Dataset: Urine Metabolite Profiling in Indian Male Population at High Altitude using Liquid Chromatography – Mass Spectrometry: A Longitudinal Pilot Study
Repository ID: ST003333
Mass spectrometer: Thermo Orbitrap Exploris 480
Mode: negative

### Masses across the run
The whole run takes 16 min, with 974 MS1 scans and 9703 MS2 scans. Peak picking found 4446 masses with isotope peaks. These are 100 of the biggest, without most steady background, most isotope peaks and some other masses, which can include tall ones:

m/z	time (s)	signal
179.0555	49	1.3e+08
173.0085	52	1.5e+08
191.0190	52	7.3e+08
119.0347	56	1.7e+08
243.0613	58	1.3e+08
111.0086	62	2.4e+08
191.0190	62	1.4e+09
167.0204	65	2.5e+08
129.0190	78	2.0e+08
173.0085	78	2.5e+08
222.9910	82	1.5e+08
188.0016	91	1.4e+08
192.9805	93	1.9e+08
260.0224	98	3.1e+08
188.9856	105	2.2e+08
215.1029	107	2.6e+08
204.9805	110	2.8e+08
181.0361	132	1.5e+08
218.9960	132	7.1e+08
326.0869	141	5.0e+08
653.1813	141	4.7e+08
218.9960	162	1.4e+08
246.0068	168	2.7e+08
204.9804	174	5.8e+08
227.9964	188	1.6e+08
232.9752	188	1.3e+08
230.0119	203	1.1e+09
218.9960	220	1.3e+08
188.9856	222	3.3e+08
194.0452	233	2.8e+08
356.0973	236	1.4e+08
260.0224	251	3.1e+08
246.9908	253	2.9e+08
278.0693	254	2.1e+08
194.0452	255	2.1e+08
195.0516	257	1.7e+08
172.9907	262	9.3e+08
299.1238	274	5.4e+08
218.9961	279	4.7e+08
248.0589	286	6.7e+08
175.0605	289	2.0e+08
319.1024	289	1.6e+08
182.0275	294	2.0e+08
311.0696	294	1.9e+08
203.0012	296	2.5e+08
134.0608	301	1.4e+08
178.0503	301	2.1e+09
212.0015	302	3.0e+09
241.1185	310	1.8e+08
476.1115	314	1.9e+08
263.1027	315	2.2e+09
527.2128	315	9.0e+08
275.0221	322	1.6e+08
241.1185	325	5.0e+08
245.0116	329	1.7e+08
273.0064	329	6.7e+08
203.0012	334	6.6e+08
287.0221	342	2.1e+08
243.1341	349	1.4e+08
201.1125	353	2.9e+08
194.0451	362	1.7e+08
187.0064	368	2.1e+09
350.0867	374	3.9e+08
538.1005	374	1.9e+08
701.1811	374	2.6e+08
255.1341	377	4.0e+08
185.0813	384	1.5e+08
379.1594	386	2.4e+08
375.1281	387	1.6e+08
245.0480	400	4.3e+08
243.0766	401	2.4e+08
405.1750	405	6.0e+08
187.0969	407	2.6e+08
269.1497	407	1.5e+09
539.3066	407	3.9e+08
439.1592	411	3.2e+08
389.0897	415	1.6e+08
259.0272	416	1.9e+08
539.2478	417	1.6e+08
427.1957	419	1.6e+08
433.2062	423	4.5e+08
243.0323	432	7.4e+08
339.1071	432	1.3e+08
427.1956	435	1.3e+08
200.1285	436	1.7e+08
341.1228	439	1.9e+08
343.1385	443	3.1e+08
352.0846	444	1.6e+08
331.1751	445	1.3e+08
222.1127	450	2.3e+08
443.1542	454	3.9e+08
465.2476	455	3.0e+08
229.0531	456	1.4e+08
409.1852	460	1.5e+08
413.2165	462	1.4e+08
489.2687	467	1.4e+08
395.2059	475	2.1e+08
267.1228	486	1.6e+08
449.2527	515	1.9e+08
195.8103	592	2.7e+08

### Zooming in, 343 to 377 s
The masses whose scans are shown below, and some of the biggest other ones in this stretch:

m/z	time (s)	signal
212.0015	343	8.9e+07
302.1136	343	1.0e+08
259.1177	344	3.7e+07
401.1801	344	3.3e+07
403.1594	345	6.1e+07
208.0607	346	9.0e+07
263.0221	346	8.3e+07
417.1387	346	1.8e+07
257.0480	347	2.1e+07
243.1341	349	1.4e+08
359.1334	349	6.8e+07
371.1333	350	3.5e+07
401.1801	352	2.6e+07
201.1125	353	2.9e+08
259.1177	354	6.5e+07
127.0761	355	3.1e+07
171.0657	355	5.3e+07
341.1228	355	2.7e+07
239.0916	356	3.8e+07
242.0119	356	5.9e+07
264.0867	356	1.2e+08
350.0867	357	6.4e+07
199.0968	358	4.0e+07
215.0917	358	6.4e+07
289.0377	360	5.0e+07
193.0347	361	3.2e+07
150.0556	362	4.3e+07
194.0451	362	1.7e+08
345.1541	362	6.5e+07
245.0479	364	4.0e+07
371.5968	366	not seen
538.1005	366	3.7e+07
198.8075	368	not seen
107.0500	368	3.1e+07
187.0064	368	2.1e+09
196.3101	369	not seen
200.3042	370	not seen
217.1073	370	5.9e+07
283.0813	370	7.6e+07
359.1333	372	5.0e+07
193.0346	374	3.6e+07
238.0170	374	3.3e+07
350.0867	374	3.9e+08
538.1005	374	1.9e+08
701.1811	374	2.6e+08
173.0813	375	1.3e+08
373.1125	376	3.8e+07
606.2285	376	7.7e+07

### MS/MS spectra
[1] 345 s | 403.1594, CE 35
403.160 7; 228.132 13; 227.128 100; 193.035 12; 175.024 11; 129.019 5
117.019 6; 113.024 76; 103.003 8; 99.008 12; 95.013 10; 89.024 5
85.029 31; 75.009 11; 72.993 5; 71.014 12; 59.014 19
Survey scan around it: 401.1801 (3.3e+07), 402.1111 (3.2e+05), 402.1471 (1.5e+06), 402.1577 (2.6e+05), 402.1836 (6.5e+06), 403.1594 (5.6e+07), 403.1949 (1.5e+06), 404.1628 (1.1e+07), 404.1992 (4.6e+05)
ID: C18H27O10-; most likely C18H28O10 as [M-H]-. No structure assigned.
Peaks:
- 59.014 C2H3O2-
- 71.014 C3H3O2-
- 72.993 C2HO3-
- 75.009 C2H3O3-
- 85.029 C4H5O2-
- 89.024 C3H5O3-
- 95.013 C5H3O2-
- 99.008 C4H3O3-
- 103.003 C3H3O4-
- 113.024 C5H5O3-
- 117.019 C4H5O4-
- 129.019 C5H5O4-
- 175.024 C6H7O6-
- 193.035 C6H9O7-
- 227.128 C12H19O4-
- 403.160 C18H27O10- (precursor)

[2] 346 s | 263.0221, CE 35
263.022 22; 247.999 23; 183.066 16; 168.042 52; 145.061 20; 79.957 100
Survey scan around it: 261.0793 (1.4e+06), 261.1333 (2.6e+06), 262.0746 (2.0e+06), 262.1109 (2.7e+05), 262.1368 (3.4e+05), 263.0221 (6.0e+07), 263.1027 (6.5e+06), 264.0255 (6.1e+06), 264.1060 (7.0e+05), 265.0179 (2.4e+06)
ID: C9H11O7S-; most likely C9H12O7S as [M-H]-. No structure assigned.
Peaks:
- 168.042 C8H8O4-•
- 183.066 C9H11O4- (SO3 lost)
- 247.999 C8H8O7S-•
- 263.022 C9H11O7S- (precursor)
Possible structures for C9H12O7S [M-H]- (probability):
- (3,4,5-trimethoxyphenyl) hydrogen sulfate, COc1cc(OS(=O)(=O)O)cc(OC)c1OC (in silico) (0.11)
- other (0.89)

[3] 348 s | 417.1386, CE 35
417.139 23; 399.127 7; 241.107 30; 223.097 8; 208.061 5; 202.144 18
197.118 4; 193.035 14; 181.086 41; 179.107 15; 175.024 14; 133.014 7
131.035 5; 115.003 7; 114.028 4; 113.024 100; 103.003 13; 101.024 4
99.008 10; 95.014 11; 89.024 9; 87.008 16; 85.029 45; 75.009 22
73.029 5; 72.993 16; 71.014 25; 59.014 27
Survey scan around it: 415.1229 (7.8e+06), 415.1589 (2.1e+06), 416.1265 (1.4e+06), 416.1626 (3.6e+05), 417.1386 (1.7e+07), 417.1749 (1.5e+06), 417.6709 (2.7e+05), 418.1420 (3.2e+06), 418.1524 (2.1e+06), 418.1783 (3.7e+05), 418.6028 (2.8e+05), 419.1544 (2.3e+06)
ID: Ion formula C18H25O11-; adduct and structure open.
Peaks:
- 59.014 C2H3O2-
- 71.014 C3H3O2-
- 72.993 C2HO3-
- 73.029 C3H5O2-
- 75.009 C2H3O3-
- 85.029 C4H5O2-
- 87.008 C3H3O3-
- 89.024 C3H5O3-
- 95.014 C5H3O2-
- 99.008 C4H3O3-
- 101.024 C4H5O3-
- 103.003 C3H3O4-
- 113.024 C5H5O3-
- 115.003 C4H3O4-
- 131.035 C5H7O4-
- 133.014 C4H5O5-
- 175.024 C6H7O6-
- 179.107 C11H15O2-
- 181.086 C10H13O3-
- 193.035 C6H9O7-
- 197.118 C11H17O3-
- 223.097 C12H15O4-
- 241.107 C12H17O5-
- 399.127 C18H23O10- (H2O lost)
- 417.139 C18H25O11- (precursor)

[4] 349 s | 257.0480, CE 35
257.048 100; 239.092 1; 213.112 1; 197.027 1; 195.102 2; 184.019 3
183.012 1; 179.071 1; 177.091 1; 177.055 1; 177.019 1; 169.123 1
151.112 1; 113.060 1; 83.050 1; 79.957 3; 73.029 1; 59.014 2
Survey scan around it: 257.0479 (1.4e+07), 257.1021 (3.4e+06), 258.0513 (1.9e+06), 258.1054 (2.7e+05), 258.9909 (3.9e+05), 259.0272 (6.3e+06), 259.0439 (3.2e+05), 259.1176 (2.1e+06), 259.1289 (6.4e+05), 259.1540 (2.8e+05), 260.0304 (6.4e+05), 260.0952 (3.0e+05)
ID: Ion formula C11H13O5S-; adduct and structure open.
Peaks:
- 59.014 C2H3O2-
- 73.029 C3H5O2-
- 83.050 C5H7O-
- 113.060 C6H9O2-
- 177.019 C9H5O4-
- 177.055 C10H9O3- (CH4O2S lost)
- 177.091 C11H13O2- (SO3 lost)
- 179.071 C10H11O3- (CH2O2S lost)
- 183.012 C8H7O3S- (C3H6O2 lost)
- 184.019 C8H8O3S-•
- 197.027 C9H9O3S- (C2H4O2 lost)
- 257.048 C11H13O5S- (precursor)

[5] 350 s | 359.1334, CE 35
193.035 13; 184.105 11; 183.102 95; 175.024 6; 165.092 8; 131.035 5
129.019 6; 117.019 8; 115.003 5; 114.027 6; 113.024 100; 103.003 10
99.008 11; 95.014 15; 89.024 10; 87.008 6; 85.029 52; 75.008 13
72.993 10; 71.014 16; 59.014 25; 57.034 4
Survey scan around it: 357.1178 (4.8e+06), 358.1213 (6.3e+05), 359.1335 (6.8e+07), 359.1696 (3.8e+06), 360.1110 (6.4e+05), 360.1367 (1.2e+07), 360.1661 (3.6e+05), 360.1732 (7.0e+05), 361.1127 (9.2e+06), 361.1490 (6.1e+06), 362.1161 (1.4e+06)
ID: C16H23O9-; most likely C16H24O9 as [M-H]-. No structure assigned.
Peaks:
- 57.034 C3H5O-
- 59.014 C2H3O2-
- 71.014 C3H3O2-
- 72.993 C2HO3-
- 75.008 C2H3O3-
- 85.029 C4H5O2-
- 87.008 C3H3O3-
- 89.024 C3H5O3-
- 95.014 C5H3O2-
- 99.008 C4H3O3-
- 103.003 C3H3O4-
- 113.024 C5H5O3-
- 115.003 C4H3O4-
- 117.019 C4H5O4-
- 129.019 C5H5O4-
- 131.035 C5H7O4-
- 165.092 C10H13O2-
- 175.024 C6H7O6-
- 183.102 C10H15O3-
- 193.035 C6H9O7-
Possible structures for C16H24O9 [M-H]- (probability):
- CC(=CC1C(C(=O)OC2OC(C(=O)O)C(O)C(O)C2O)C1(C)C)CO (0.12)
- other (0.88)

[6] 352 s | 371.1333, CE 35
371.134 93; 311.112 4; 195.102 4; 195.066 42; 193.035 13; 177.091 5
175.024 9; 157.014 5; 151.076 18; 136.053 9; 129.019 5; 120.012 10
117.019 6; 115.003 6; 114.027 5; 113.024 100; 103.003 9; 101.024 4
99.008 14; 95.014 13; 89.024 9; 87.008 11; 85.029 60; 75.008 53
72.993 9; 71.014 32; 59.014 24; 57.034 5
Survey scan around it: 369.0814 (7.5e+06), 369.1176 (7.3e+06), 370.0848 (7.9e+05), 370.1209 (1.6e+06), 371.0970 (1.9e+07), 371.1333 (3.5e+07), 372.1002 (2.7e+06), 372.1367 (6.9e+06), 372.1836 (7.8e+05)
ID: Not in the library, but it fragments like P-cresol glucuronide (Cc1ccc(OC2OC(C(=O)O)C(O)C(O)C2O)cc1) offset by +88.0524 = +C4H8O2. Formula C17H24O9, [M-H]-. The scaffold is a hypothesis.
Peaks:
- 57.034 C3H5O-
- 59.014 C2H3O2-
- 71.014 C3H3O2-
- 72.993 C2HO3-
- 75.008 C2H3O3-
- 85.029 C4H5O2-
- 87.008 C3H3O3-
- 89.024 C3H5O3-
- 95.014 C5H3O2-
- 99.008 C4H3O3-
- 103.003 C3H3O4-
- 113.024 C5H5O3-
- 115.003 C4H3O4-
- 117.019 C4H5O4-
- 129.019 C5H5O4-
- 157.014 C6H5O5-
- 175.024 C6H7O6-
- 195.102 C11H15O3-
- 371.134 C17H23O9- (precursor)

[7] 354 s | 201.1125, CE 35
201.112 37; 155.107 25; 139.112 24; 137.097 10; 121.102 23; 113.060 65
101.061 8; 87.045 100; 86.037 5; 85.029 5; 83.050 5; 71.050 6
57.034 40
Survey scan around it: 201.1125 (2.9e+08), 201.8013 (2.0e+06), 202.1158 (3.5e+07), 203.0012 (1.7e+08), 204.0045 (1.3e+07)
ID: Ion formula C10H17O4-; adduct and structure open.
Peaks:
- 57.034 C3H5O-
- 71.050 C4H7O-
- 83.050 C5H7O-
- 85.029 C4H5O2-
- 87.045 C4H7O2-
- 101.061 C5H9O2-
- 113.060 C6H9O2- (C4H8O2 lost)
- 121.102 C9H13- (CH4O4 lost)
- 137.097 C9H13O- (CH2O2 + H2O lost)
- 139.112 C9H15O- (CH2O3 lost)
- 155.107 C9H15O2- (CH2O2 lost)
- 201.112 C10H17O4- (precursor)

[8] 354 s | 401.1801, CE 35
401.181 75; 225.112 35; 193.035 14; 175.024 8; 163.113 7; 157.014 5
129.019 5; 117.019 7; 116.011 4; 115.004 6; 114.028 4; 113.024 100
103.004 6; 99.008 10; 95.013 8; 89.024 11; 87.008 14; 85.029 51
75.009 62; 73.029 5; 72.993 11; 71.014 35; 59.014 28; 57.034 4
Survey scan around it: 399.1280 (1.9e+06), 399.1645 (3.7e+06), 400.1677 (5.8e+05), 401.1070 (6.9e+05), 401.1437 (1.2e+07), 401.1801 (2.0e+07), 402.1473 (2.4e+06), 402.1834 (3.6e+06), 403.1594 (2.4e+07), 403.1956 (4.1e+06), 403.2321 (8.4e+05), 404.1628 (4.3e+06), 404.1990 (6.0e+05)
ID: C19H29O9-; most likely C19H30O9 as [M-H]-. No structure assigned.
Peaks:
- 57.034 C3H5O-
- 59.014 C2H3O2-
- 71.014 C3H3O2-
- 72.993 C2HO3-
- 73.029 C3H5O2-
- 75.009 C2H3O3-
- 85.029 C4H5O2-
- 87.008 C3H3O3-
- 89.024 C3H5O3-
- 95.013 C5H3O2-
- 99.008 C4H3O3-
- 103.004 C3H3O4-
- 113.024 C5H5O3-
- 115.004 C4H3O4-
- 117.019 C4H5O4-
- 129.019 C5H5O4-
- 157.014 C6H5O5-
- 163.113 C11H15O-
- 175.024 C6H7O6-
- 193.035 C6H9O7-
- 225.112 C12H17O4-
- 401.181 C19H29O9- (precursor)

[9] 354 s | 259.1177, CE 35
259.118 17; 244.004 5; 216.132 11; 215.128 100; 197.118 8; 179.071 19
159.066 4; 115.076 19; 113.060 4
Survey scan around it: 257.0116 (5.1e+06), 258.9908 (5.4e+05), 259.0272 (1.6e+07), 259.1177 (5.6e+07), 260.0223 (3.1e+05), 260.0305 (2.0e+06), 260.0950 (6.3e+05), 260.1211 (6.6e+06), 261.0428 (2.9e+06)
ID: Ion formula C12H19O6-; adduct and structure open.
Peaks:
- 113.060 C6H9O2-
- 115.076 C6H11O2-
- 159.066 C7H11O4-
- 179.071 C10H11O3-
- 197.118 C11H17O3- (CH2O3 lost)
- 215.128 C11H19O4- (CO2 lost)
- 259.118 C12H19O6- (precursor)

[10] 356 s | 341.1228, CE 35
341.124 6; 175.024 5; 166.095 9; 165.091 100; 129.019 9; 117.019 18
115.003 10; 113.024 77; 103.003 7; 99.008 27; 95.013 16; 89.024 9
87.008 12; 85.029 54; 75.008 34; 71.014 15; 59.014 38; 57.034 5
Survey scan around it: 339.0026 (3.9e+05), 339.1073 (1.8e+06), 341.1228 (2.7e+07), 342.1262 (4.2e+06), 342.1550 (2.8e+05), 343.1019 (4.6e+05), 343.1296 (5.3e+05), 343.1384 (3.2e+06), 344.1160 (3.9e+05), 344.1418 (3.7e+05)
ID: C16H21O8-; most likely C16H22O8 as [M-H]-. No structure assigned.
Peaks:
- 57.034 C3H5O-
- 59.014 C2H3O2-
- 71.014 C3H3O2-
- 75.008 C2H3O3-
- 85.029 C4H5O2-
- 87.008 C3H3O3-
- 89.024 C3H5O3-
- 95.013 C5H3O2-
- 99.008 C4H3O3-
- 103.003 C3H3O4-
- 113.024 C5H5O3-
- 115.003 C4H3O4-
- 117.019 C4H5O4-
- 129.019 C5H5O4-
- 165.091 C10H13O2-
- 175.024 C6H7O6-
- 341.124 C16H21O8- (precursor)

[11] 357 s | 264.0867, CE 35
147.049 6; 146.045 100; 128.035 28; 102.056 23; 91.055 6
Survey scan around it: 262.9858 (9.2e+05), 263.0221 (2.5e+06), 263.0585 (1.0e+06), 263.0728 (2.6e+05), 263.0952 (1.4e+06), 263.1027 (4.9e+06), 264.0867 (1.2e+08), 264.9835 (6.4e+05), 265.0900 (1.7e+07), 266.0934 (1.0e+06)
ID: C13H15NO5, seen as [M-H]-; assigned to N-Phenylacetylglutamic acid, O=C(O)CCC(NC(=O)Cc1ccccc1)C(=O)O. Likely class: Carboxylic acids and derivatives.
Peaks:
- 91.055 C7H7- from *Cc1ccccc1
- 102.056 C4H8NO2-
- 128.035 C5H6NO3-
- 146.045 C5H8NO4- from *NC(CCC(=O)O)C(=O)O
Possible structures for C13H15NO5 [M-H]- (probability):
- N-Phenylacetylglutamic acid, O=C(O)CCC(NC(=O)Cc1ccccc1)C(=O)O (0.93)
- other (0.07)

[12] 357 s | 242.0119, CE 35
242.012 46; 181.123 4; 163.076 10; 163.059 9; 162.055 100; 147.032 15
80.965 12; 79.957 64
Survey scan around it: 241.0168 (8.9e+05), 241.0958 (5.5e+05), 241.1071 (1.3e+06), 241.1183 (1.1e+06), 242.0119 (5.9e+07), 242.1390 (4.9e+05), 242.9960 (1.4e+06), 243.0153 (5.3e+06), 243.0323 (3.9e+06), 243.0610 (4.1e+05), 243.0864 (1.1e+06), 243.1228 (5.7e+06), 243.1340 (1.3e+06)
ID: C9H8NO5S-; most likely C9H9NO5S as [M-H]-. No structure assigned.
Peaks:
- 80.965 HO3S-
- 147.032 C8H5NO2-•
- 162.055 C9H8NO2- (SO3 lost)
- 242.012 C9H8NO5S- (precursor)
Possible structures for C9H9NO5S [M-H]- (probability):
- (6-methoxy-1H-indol-5-yl) hydrogen sulfate, COc1cc2[nH]ccc2cc1OS(=O)(=O)O (0.19)
- Cn1ccc2cc(OS(=O)(=O)O)c(O)cc21 (in silico) (0.07)
- other (0.74)

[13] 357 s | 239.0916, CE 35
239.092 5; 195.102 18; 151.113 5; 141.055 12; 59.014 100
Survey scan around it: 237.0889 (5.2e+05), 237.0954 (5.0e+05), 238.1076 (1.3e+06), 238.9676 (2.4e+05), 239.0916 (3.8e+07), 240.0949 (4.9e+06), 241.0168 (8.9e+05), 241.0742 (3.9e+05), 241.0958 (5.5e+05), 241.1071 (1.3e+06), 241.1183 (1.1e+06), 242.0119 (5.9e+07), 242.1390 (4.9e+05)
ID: C12H15O5-; most likely C12H16O5 as [M-H]-. No structure assigned.
Peaks:
- 59.014 C2H3O2-
- 141.055 C7H9O3- (C5H6O2 lost)
- 151.113 C10H15O- (C2O4 lost)
- 195.102 C11H15O3- (CO2 lost)
- 239.092 C12H15O5- (precursor)
Possible structures for C12H16O5 [M-H]- (probability):
- O=C(O)CC=CCC1C(=O)CCC1CC(=O)O (in silico) (0.12)
- 2-carboxyethyl-5-furanpentanoic acid, O=C(O)CCCCc1ccc(CCC(=O)O)o1 (0.07)
- O=C(O)CC1CCC2OC3CC2(CCC3=O)O1 (0.07)
- O=C(O)CC1CCC2OC3CC2(CC2OC23)O1 (0.05)
- 3-methyl-5-carboxypropyl-2-furanpropanoic acid, Cc1cc(CCCC(=O)O)oc1CCC(=O)O (0.03)
- other (0.66)

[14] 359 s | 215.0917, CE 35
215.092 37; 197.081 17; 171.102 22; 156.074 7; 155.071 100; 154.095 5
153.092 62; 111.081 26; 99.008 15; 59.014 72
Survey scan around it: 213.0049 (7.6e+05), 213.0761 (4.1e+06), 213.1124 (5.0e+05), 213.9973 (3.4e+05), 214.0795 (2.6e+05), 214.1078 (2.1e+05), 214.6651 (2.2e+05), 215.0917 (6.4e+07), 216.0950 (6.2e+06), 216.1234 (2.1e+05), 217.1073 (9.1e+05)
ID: Ion formula C10H15O5-; adduct and structure open.
Peaks:
- 59.014 C2H3O2-
- 99.008 C4H3O3-
- 111.081 C7H11O-
- 153.092 C9H13O2- (CH2O3 lost)
- 155.071 C8H11O3- (C2H4O2 lost)
- 171.102 C9H15O3- (CO2 lost)
- 197.081 C10H13O4- (H2O lost)
- 215.092 C10H15O5- (precursor)

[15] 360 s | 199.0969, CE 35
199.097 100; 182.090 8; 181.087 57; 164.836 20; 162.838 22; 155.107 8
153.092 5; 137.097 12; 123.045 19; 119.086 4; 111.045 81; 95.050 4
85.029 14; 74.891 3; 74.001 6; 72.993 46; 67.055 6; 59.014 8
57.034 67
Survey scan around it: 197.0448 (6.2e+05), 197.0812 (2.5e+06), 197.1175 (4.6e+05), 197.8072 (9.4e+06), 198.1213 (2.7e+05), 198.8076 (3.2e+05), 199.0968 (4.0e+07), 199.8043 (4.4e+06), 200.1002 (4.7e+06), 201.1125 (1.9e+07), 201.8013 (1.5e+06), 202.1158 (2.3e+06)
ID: Ion formula C10H15O4-; adduct and structure open.
Peaks:
- 57.034 C3H5O-
- 59.014 C2H3O2-
- 67.055 C5H7-
- 72.993 C2HO3-
- 85.029 C4H5O2-
- 95.050 C6H7O-
- 111.045 C6H7O2- (C4H8O2 lost)
- 119.086 C9H11- (CH4O4 lost)
- 123.045 C7H7O2- (C3H8O2 lost)
- 137.097 C9H13O- (CH2O3 lost)
- 153.092 C9H13O2- (CH2O2 lost)
- 155.107 C9H15O2- (CO2 lost)
- 181.087 C10H13O3- (H2O lost)
- 199.097 C10H15O4- (precursor)

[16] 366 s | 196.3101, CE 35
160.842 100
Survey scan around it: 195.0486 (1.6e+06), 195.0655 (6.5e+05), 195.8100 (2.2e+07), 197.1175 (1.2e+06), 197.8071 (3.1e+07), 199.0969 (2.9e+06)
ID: Reads as inorganic or metal-containing ion.

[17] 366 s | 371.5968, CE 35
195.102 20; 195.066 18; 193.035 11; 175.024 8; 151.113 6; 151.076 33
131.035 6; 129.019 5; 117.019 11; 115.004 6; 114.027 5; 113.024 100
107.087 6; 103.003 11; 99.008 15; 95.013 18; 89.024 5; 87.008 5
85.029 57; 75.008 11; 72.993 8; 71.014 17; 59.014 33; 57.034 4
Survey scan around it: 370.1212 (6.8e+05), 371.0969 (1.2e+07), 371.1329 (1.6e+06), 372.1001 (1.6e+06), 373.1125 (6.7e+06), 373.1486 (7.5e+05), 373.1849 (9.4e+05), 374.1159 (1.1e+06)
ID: By mass alone: 151.113 C10H15O-, 151.076 C9H11O2-, 131.035 C5H7O4-, 117.019 C4H5O4-, 115.004 C4H3O4-, 113.024 C5H5O3-, 107.087 C8H11-, 103.003 C3H3O4-, 99.008 C4H3O3-, 95.013 C5H3O2-, 89.024 C3H5O3-, 85.029 C4H5O2-, 75.008 C2H3O3-, 72.993 C2HO3-, 71.014 C3H3O2-, 59.014 C2H3O2-. Commonly read as 113.024 (hexuronic acid or hexose fragment), though other structures fit.

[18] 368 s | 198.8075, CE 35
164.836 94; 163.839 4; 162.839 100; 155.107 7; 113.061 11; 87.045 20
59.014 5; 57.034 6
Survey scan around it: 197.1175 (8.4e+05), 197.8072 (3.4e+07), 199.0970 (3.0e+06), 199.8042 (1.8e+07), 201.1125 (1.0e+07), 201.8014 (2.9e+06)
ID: Reads as inorganic or metal-containing ion.

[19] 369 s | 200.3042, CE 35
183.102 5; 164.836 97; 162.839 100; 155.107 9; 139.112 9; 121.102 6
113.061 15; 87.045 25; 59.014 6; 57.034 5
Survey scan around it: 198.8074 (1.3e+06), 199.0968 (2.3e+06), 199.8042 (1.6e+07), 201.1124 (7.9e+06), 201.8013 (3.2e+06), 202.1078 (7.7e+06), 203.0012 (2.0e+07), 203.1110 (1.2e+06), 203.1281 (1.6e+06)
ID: Not annotated.

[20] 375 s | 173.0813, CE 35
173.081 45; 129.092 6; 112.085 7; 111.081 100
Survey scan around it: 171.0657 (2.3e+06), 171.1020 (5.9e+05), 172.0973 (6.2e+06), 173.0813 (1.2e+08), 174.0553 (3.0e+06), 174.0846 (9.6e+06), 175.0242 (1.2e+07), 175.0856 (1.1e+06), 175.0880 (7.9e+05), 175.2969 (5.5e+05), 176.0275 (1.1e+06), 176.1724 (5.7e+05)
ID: Likely Suberic acid, O=C(O)CCCCCCC(=O)O (C8H14O4, [M-H]-). Likely class: Fatty Acyls.
Peaks:
- 111.081 C7H11O- (CH2O3 lost)
- 129.092 C7H13O2- (CO2 lost)
- 173.081 C8H13O4- (precursor)
Possible structures for C8H14O4 [M-H]- (probability):
- Suberic acid, O=C(O)CCCCCCC(=O)O (0.81)
- other (0.19)

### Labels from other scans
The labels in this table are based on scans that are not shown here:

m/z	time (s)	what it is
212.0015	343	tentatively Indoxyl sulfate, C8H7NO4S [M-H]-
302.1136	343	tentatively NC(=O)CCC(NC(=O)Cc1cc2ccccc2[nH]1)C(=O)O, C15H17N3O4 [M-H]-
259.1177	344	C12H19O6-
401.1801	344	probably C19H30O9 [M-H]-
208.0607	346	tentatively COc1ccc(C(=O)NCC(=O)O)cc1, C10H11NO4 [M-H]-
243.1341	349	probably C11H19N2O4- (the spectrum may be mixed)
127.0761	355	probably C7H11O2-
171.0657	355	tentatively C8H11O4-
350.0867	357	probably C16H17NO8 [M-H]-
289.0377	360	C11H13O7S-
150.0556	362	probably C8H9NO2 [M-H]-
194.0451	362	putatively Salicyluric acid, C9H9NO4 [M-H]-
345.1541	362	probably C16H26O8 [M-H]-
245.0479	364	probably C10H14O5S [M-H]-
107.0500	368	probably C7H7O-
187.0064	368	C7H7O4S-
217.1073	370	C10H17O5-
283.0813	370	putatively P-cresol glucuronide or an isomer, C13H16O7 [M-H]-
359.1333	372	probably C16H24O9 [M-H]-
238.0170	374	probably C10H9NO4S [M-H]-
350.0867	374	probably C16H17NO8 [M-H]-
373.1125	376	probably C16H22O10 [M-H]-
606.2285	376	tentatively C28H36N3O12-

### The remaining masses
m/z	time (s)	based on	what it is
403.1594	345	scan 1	probably C18H28O10 [M-H]-
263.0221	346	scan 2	probably C9H12O7S [M-H]-
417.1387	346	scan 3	C18H25O11-
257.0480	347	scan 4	C11H13O5S-
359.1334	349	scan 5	probably C16H24O9 [M-H]-
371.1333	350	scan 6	probably C17H24O9 [M-H]-
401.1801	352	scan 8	probably C19H30O9 [M-H]-
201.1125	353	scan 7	C10H17O4-
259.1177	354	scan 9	C12H19O6-
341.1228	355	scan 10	probably C16H22O8 [M-H]-
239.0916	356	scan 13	probably C12H16O5 [M-H]-
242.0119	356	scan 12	probably C9H9NO5S [M-H]-
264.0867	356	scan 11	N-Phenylacetylglutamic acid, C13H15NO5 [M-H]-
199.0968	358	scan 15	C10H15O4-
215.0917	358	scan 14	C10H15O5-
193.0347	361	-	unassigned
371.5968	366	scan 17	unassigned
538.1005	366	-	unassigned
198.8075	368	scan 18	probably an inorganic or metal-containing ion (not in the survey scan, so doubtful)
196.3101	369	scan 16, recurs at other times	probably an inorganic or metal-containing ion (not in the survey scan, so doubtful) (perhaps background, or a peak's tail)
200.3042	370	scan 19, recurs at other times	unassigned (perhaps background, or a peak's tail)
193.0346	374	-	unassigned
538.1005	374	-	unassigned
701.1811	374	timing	probably [2M-H]- of the molecule that gives 350.0867 (C16H17NO8)
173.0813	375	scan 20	likely Suberic acid, C8H14O4 [M-H]-

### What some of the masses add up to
- At 374 s, 2 masses probably come from one molecule, C16H17NO8: 350.0867 [M-H]- and 701.1811 [2M-H]-.